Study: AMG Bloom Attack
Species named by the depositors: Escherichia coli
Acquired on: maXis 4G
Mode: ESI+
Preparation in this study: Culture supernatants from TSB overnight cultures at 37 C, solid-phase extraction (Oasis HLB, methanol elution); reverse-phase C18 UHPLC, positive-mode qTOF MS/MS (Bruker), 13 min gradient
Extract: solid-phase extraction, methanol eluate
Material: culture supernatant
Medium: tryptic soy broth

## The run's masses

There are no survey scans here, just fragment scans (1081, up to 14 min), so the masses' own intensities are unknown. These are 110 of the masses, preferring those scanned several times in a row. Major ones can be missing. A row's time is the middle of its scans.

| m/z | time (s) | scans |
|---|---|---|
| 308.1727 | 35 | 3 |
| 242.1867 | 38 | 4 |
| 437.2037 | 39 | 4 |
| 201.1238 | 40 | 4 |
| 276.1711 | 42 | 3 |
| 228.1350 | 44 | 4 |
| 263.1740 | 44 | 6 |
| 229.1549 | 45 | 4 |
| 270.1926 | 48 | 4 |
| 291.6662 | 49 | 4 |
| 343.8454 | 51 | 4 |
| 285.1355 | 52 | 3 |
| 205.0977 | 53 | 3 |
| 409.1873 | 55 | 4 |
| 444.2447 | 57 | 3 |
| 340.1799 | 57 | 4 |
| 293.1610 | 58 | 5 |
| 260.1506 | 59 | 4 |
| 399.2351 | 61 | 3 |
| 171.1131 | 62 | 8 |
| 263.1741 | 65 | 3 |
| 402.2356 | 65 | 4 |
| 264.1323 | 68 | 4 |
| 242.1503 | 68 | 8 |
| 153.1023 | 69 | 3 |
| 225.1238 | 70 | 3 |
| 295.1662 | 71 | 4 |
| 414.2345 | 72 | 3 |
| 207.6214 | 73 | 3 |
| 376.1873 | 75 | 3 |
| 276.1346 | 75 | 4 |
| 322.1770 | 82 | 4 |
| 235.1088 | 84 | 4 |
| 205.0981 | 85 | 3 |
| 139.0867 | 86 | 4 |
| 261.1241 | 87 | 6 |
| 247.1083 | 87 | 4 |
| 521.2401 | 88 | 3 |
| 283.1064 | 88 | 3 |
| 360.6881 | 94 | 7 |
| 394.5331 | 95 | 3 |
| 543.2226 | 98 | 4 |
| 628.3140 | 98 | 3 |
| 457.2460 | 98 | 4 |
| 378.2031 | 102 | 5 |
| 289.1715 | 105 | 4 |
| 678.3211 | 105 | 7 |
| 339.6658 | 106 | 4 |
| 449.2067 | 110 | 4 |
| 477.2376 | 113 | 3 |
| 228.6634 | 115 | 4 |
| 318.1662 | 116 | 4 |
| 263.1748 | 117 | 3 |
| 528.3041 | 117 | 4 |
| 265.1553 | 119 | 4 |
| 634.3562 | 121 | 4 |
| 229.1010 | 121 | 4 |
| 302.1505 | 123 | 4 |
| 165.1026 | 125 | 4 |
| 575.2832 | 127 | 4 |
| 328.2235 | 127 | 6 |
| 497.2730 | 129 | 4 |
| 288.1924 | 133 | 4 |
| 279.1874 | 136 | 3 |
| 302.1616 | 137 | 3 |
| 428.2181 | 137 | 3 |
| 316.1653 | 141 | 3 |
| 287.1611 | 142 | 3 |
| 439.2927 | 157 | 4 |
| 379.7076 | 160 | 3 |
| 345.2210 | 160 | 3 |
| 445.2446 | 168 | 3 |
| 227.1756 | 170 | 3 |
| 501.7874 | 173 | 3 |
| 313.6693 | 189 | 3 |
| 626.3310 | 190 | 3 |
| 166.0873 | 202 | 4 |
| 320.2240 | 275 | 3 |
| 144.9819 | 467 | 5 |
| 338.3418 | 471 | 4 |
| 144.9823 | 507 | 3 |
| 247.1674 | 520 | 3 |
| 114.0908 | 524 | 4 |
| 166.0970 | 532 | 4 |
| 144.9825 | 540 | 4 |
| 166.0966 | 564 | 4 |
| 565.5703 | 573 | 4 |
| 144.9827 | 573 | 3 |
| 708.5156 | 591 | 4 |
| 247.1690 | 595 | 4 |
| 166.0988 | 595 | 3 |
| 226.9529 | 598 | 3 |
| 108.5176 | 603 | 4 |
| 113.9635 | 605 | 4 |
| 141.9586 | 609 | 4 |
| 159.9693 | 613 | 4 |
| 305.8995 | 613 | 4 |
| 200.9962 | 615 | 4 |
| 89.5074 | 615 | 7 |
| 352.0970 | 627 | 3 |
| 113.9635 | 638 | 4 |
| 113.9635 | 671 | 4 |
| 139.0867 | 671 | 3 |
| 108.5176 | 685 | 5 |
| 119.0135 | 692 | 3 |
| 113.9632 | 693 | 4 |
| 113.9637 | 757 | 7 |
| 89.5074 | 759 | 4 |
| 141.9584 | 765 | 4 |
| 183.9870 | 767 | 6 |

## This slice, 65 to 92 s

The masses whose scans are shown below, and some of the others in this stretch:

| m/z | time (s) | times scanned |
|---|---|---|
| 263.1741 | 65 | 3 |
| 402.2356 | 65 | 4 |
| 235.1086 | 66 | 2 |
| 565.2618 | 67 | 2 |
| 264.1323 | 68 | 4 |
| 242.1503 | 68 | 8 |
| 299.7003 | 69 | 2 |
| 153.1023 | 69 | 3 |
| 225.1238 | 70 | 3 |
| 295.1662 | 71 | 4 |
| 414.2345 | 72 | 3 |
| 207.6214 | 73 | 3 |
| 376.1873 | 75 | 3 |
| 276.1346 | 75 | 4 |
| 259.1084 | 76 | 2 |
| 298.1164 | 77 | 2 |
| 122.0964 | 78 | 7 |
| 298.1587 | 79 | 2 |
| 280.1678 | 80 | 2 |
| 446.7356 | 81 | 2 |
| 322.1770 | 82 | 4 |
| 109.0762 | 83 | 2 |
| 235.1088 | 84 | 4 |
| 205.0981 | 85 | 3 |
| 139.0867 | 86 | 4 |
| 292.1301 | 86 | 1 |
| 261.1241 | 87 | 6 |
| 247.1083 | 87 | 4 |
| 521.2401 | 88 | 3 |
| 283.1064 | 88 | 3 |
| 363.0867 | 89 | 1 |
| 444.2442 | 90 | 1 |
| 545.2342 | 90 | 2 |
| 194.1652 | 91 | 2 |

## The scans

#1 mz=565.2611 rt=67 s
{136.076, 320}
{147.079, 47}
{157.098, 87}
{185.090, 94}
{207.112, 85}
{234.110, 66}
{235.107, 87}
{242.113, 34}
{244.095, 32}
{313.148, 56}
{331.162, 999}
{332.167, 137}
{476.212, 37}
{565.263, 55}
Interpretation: Ion C25H37N6O9+, likely [M+H]+ of C25H36N6O9; structure open.
Peak formulas, by exact mass:
136.076 C8H10NO+
147.079 C10H11O+
157.098 C7H13N2O2+
207.112 C11H15N2O2+
235.107 C12H15N2O3+
565.263 precursor
Ranked candidates for C25H36N6O9 [M+H]+:
CC(N)C(=O)NC(Cc1ccc(O)cc1)C(=O)N1CCCC1C(=O)NC(CO)C(=O)NCC(=O)NC(C)C(=O)O (in silico) (10%)
CC(NC(=O)CNC(=O)C(CO)NC(=O)C1CCCN1C(=O)C(C)NC(=O)C(N)Cc1ccc(O)cc1)C(=O)O (in silico) (3%)
not listed (87%)

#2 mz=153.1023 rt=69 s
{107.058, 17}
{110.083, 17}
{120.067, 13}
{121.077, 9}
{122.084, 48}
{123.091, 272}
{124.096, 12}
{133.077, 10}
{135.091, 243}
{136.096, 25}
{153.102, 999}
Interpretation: Ion C8H13N2O+, likely [M+H]+ of C8H12N2O; structure open.
Peak formulas, by exact mass:
123.091 C7H11N2+ loss of CH2O
135.091 C8H11N2+ loss of H2O
153.102 precursor

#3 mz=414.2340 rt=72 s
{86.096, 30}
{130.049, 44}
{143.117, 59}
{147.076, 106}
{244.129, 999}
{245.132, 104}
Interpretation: Ion C18H32N5O6+, likely [M+H]+ of C18H31N5O6; structure open.
Peak formulas, by exact mass:
130.049 C5H8NO3+
143.117 C7H15N2O+
147.076 C5H11N2O3+
244.129 C10H18N3O4+
Ranked candidates for C18H31N5O6 [M+H]+:
CCC(C)C(NC(=O)CN)C(=O)N1CCCC1C(=O)NC(CCC(N)=O)C(=O)O (in silico) (11%)
CC(C)CC(NC(=O)CN)C(=O)N1CCCC1C(=O)NC(CCC(N)=O)C(=O)O (in silico) (5%)
not listed (84%)

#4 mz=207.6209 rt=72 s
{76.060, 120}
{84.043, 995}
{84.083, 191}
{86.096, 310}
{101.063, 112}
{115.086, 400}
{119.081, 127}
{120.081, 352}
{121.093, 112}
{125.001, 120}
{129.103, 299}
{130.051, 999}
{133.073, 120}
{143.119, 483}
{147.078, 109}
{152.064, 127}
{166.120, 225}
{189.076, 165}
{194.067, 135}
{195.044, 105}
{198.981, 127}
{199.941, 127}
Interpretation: Formula: undetermined. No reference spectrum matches.

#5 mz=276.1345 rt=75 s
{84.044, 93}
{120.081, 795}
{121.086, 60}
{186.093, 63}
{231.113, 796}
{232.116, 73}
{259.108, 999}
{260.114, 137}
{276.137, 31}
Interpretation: The ion is C14H18N3O3+. Likely class: Carboxylic acids and derivatives.
Peak formulas, by exact mass:
84.044 C4H6NO+
120.081 C8H10N+
231.113 C13H15N2O2+ loss of CH3NO
259.108 C14H15N2O3+ loss of NH3
276.137 precursor

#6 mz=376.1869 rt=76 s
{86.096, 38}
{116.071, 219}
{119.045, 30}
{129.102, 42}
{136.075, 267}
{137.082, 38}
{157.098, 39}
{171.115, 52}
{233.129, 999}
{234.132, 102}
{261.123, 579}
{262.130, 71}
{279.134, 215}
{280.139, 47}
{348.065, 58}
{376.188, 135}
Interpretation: [M+H]+ of C19H25N3O5; probably Pro-Tyr-Pro, O=C(NC(Cc1ccc(O)cc1)C(=O)N1CCCC1C(=O)O)C1CCCN1 or a near isomer.
Peak formulas, by exact mass:
116.071 C5H10NO2+
129.102 C6H13N2O+
136.075 C8H10NO+
171.115 C13H15+
233.129 C13H17N2O2+
261.123 C14H17N2O3+
279.134 C14H19N2O4+ loss of C5H7NO
376.188 precursor

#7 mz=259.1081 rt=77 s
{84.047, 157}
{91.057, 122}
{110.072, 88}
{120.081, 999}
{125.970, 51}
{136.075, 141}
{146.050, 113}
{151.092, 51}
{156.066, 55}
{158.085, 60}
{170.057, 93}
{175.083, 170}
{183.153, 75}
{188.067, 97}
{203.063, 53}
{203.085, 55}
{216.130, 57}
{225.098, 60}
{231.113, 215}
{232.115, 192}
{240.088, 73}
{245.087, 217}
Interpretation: Ion C14H15N2O3+, likely [M+H]+ of C14H14N2O3; structure open. This scan alone may not settle the call.
Peak formulas, by exact mass:
120.081 C8H10N+
136.075 C8H10NO+
156.066 C7H10NO3+
231.113 C13H15N2O2+ loss of CO

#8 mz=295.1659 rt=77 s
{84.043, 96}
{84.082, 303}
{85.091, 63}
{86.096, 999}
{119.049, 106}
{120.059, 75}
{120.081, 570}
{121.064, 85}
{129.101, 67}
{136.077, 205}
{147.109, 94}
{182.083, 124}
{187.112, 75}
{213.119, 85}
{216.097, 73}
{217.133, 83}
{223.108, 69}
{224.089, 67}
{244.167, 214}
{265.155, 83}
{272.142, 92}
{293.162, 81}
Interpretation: [M+H]+ of C15H22N2O4; probably H-Leu-Tyr-OH, CC(C)CC(N)C(=O)NC(Cc1ccc(O)cc1)C(=O)O or a near isomer. Likely class: Carboxylic acids and derivatives.
Peak formulas, by exact mass:
84.043 C4H6NO+
84.082 C5H10N+
86.096 C5H12N+
119.049 C8H7O+
120.081 C8H10N+
121.064 C8H9O+
129.101 C6H13N2O+
136.077 C8H10NO+
187.112 C13H15O+
217.133 C13H17N2O+ loss of C2H6O3
223.108 C11H15N2O3+ loss of C4H8O
224.089 C11H14NO4+ loss of C4H9N
265.155 C14H21N2O3+ loss of CH2O
Ranked candidates for C15H22N2O4 [M+H]+:
H-Leu-Tyr-OH, CC(C)CC(N)C(=O)NC(Cc1ccc(O)cc1)C(=O)O (7%)
Ile-Tyr, CCC(C)C(N)C(=O)NC(Cc1ccc(O)cc1)C(=O)O (4%)
not listed (89%)

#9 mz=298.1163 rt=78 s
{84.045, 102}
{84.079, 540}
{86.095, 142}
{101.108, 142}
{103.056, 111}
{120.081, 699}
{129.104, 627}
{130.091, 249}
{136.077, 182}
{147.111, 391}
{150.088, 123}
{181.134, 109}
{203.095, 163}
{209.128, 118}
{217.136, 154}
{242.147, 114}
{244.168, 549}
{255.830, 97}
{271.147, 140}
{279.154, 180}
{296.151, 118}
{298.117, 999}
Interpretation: The ion is C14H17N3NaO3+. This ion alone may not settle the call.

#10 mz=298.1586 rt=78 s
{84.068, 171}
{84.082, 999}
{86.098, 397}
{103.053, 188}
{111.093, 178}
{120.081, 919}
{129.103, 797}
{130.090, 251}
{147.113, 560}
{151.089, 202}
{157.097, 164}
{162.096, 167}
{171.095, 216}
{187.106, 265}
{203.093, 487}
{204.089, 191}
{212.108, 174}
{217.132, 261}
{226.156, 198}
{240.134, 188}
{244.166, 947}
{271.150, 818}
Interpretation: Fragments with one fitting formula: 120.081 C8H10N+, 111.093 C6H11N2+, 86.098 C5H12N+, 84.082 C5H10N+. Often a marker: 120.081 (phenylalanine immonium), 86.098 (leucine or isoleucine immonium), 84.082 (lysine or pipecolate immonium); isomers are possible. Formula: undetermined. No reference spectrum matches.

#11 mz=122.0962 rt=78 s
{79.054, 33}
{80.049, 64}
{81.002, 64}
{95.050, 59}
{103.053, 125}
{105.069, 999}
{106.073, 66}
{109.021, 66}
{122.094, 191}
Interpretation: The ion is C8H12N+.
Peak formulas, by exact mass:
80.049 C5H6N+ loss of C3H6
105.069 C8H9+ loss of NH3

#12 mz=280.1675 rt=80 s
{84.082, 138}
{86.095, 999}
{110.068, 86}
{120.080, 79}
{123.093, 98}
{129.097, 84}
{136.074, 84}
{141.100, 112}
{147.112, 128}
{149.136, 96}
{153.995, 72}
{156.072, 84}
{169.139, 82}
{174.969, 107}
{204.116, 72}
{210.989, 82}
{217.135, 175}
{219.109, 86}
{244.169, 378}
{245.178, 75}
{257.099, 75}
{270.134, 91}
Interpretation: Fragments with one fitting formula: 123.093 C7H11N2+, 86.095 C5H12N+, 84.082 C5H10N+. Often a marker: 86.095 (leucine or isoleucine immonium); isomers are possible. Formula candidates: C19H22NO+ 0.16. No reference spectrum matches.

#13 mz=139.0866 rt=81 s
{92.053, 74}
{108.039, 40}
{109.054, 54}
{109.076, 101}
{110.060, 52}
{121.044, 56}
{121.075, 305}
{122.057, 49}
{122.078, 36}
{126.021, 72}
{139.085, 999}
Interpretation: Ion C7H11N2O+, likely [M+H]+ of C7H10N2O; structure open.
Peak formulas, by exact mass:
109.076 C6H9N2+ loss of CH2O
110.060 C6H8NO+ loss of CH3N
121.075 C7H9N2+ loss of H2O
139.085 precursor
Ranked candidates for C7H10N2O [M+H]+:
2,3,4,5-tetrahydro-1H-indazol-4-ol, OC1CC=CC2=C1CNN2 (19%)
[2-(methylamino)-3-pyridinyl]methanol, CNc1ncccc1CO (7%)
2-(hydroxymethylidene)-N-methylidenepent-3-enimidamide, C=NC(=N)C(C=CC)=CO (6%)
not listed (68%)

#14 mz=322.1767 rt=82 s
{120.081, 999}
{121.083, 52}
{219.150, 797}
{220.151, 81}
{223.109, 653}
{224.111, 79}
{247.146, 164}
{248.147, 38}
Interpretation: [M+H]+ of C16H23N3O4; probably Val-Phe-Gly, CC(C)C(N)C(=O)NC(Cc1ccccc1)C(=O)NCC(=O)O or a near isomer. Likely class: Polypeptides.
Peak formulas, by exact mass:
120.081 C8H10N+
219.150 C13H19N2O+
247.146 C14H19N2O2+ loss of C2H5NO2

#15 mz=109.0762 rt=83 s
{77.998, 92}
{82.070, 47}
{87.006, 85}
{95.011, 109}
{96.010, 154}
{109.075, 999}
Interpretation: Ion formula probably C6H9N2+.

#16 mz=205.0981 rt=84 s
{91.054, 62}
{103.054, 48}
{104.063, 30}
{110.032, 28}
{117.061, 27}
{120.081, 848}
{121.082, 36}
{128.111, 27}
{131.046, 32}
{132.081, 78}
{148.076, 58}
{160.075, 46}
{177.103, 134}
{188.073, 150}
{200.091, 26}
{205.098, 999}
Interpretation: The ion is C11H13N2O2+. Likely class: Carboxylic acids and derivatives. Possibly formed in the source.
Peak formulas, by exact mass:
91.054 C7H7+
103.054 C8H7+
120.081 C8H10N+ loss of C3H3NO2
132.081 C9H10N+ loss of C2H3NO2
148.076 C9H10NO+ loss of C2H3NO
160.075 C10H10NO+ loss of CH3NO
177.103 C10H13N2O+ loss of CO
205.098 precursor

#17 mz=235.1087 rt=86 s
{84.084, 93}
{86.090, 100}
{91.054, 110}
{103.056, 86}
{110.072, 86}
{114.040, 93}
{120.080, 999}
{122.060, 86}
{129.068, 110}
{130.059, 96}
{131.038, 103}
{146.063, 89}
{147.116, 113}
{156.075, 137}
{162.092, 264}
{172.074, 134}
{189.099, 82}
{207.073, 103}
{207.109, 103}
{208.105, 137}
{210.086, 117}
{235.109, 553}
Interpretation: Ion C12H15N2O3+, likely [M+H]+ of C12H14N2O3; structure open.
Peak formulas, by exact mass:
91.054 C7H7+
120.080 C8H10N+
122.060 C7H8NO+
129.068 C10H9+
147.116 C11H15+ loss of CN2O3
162.092 C10H12NO+ loss of C2H3NO2
172.074 C11H10NO+ loss of CH5NO2
235.109 precursor
Ranked candidates for C12H14N2O3 [M+H]+:
CYCLO(-PHE-SER), O=C1NC(Cc2ccccc2)C(=O)NC1CO (15%)
not listed (85%)

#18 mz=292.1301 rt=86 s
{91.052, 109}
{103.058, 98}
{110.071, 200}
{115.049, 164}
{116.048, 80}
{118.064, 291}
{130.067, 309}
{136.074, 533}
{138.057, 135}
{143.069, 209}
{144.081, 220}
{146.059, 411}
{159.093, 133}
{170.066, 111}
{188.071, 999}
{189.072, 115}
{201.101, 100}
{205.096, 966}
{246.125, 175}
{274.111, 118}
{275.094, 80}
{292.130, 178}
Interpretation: [M+H]+ of C14H17N3O4; probably NC(CO)C(=O)NC(Cc1c[nH]c2ccccc12)C(=O)O or a near isomer. Likely class: Carboxylic acids and derivatives.
Peak formulas, by exact mass:
110.071 C5H8N3+
115.049 C4H7N2O2+
116.048 C8H6N+
118.064 C8H8N+
136.074 C8H10NO+
143.069 C7H11O3+
144.081 C10H10N+
146.059 C9H8NO+
159.093 C10H11N2+
188.071 C11H10NO2+
201.101 C12H13N2O+ loss of C2H5NO3
205.096 C11H13N2O2+ loss of C3H5NO2
246.125 C13H16N3O2+ loss of CH2O2
292.130 precursor

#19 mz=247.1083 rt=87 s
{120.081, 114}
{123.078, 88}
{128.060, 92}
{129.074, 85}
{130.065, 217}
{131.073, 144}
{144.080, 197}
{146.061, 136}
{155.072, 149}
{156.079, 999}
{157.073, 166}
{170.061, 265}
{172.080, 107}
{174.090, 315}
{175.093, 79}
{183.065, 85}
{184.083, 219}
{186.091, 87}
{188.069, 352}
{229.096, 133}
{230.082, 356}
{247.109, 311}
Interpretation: Ion C13H15N2O3+, likely [M+H]+ of C13H14N2O3; structure open.
Peak formulas, by exact mass:
120.081 C8H10N+
130.065 C9H8N+
144.080 C10H10N+
146.061 C9H8NO+
156.079 C11H10N+ loss of C2H5NO3
170.061 C11H8NO+ loss of C2H7NO2
174.090 C11H12NO+ loss of C2H3NO2
186.091 C12H12NO+ loss of CH3NO2
188.069 C11H10NO2+ loss of C2H5NO
229.096 C13H13N2O2+ loss of H2O
230.082 C13H12NO3+ loss of NH3
247.109 precursor
Ranked candidates for C13H14N2O3 [M+H]+:
O=C(O)C1Cc2c([nH]c3ccccc23)C(CO)N1 (38%)
Hyrtioreticulin C, CC1NC(C(=O)O)Cc2c[nH]c3ccc(O)c1c23 (24%)
not listed (38%)

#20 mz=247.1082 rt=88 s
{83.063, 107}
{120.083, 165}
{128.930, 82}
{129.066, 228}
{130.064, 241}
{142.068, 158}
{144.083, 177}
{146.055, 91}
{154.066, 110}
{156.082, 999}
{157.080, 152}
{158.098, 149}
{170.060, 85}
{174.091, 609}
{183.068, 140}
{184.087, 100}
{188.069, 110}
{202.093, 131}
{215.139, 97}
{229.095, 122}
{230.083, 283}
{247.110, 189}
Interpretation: Ion formula probably C13H15N2O3+.
Peak formulas, by exact mass:
129.066 C5H9N2O2+
130.064 C9H8N+
154.066 C11H8N+ loss of C2H7NO3
156.082 C11H10N+ loss of C2H5NO3
170.060 C11H8NO+ loss of C2H7NO2
174.091 C11H12NO+ loss of C2H3NO2
188.069 C11H10NO2+ loss of C2H5NO
229.095 C13H13N2O2+ loss of H2O
247.110 precursor
Ranked candidates for C13H14N2O3 [M+H]+:
O=C(O)C1Cc2c([nH]c3ccccc23)C(CO)N1 (14%)
NC1CCc2cccc3c2N(C1=O)C(C(=O)O)C3 (9%)
Hyrtioreticulin C, CC1NC(C(=O)O)Cc2c[nH]c3ccc(O)c1c23 (5%)
not listed (72%)

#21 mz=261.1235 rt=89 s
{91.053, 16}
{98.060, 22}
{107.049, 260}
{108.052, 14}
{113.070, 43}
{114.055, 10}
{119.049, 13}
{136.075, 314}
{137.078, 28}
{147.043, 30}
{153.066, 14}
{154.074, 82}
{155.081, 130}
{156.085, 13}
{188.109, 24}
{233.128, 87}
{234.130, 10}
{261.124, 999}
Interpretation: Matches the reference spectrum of cyclo(tyrosyl-prolyl). Formula C14H16N2O3, ion [M+H]+, structure O=C1C(Cc2ccc(O)cc2)N=C(O)C2CCCN12.
Peak formulas, by exact mass:
91.053 C7H7+ benzyl/tropylium
98.060 C5H8NO+
107.049 C7H7O+ hydroxybenzyl
113.070 C5H9N2O+
114.055 C5H8NO2+
119.049 C8H7O+
136.075 C8H10NO+ tyrosine immonium
147.043 C9H7O2+
153.066 C7H9N2O2+ (*C1N=C(O)C2CCCN2C1=O)
155.081 C7H11N2O2+ (*C1N=C(O)C2CCCN2C1=O)
233.128 C13H17N2O2+ loss of CO
261.124 precursor

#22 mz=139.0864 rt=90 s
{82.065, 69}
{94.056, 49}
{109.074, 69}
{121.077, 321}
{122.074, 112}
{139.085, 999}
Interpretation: Ion C7H11N2O+, likely [M+H]+ of C7H10N2O; structure open.

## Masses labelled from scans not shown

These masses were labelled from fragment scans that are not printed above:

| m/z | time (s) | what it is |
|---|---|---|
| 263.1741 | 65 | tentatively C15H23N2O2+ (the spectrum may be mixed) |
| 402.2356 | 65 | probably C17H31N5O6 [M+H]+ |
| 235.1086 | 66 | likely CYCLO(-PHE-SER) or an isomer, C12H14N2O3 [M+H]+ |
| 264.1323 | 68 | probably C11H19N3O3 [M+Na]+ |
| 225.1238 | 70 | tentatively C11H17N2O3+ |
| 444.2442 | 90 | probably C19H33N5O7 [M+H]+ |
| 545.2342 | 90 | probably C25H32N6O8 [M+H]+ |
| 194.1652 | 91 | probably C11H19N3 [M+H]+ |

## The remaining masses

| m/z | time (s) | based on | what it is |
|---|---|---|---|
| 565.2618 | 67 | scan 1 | probably C25H36N6O9 [M+H]+ |
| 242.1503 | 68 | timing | probably [M+H]+ of the molecule that gives 264.1323 (C11H19N3O3) |
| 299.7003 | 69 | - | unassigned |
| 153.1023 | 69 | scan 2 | probably C8H12N2O [M+H]+ |
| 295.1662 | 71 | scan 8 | likely H-Leu-Tyr-OH or an isomer, C15H22N2O4 [M+H]+ |
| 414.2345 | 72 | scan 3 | probably C18H31N5O6 [M+H]+ |
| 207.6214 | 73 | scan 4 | unassigned |
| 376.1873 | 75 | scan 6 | likely Pro-Tyr-Pro or an isomer, C19H25N3O5 [M+H]+ |
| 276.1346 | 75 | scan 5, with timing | probably [M+NH4]+ of the molecule that gives 259.1084 (C14H14N2O3) |
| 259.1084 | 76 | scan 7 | probably C14H14N2O3 [M+H]+ |
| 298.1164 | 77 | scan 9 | probably C14H17N3NaO3+ |
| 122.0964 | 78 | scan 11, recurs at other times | C8H12N+ (perhaps background, or a peak's tail) |
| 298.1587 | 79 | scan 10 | unassigned |
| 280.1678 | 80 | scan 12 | unassigned |
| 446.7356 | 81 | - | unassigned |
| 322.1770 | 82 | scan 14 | likely Val-Phe-Gly or an isomer, C16H23N3O4 [M+H]+ |
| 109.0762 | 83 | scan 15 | tentatively C6H9N2+ |
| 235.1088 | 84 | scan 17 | probably C12H14N2O3 [M+H]+ |
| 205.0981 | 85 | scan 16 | C11H13N2O2+ |
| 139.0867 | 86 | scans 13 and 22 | probably C7H10N2O [M+H]+ |
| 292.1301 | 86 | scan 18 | likely NC(CO)C(=O)NC(Cc1c[nH]c2ccccc12)C(=O)O or an isomer, C14H17N3O4 [M+H]+ |
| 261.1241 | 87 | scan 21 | putatively cyclo(tyrosyl-prolyl), C14H16N2O3 [M+H]+ |
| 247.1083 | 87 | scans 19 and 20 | probably C13H14N2O3 [M+H]+ |
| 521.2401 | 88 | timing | probably [2M+H]+ of the molecule that gives 261.1241 (putatively cyclo(tyrosyl-prolyl)) |
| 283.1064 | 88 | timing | probably [M+Na]+ of the molecule that gives 261.1241 (putatively cyclo(tyrosyl-prolyl)) |
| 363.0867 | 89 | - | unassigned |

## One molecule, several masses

- At 68 s, 2 masses probably come from one molecule, C11H19N3O3: 264.1323 [M+Na]+ and 242.1503 [M+H]+.
- At 76 s, 2 masses probably come from one molecule, C14H14N2O3: 259.1084 [M+H]+ and 276.1346 [M+NH4]+.
- At 87 s, 3 masses probably come from one molecule, putatively cyclo(tyrosyl-prolyl) (C14H16N2O3): 261.1241 [M+H]+, 283.1064 [M+Na]+ and 521.2401 [2M+H]+.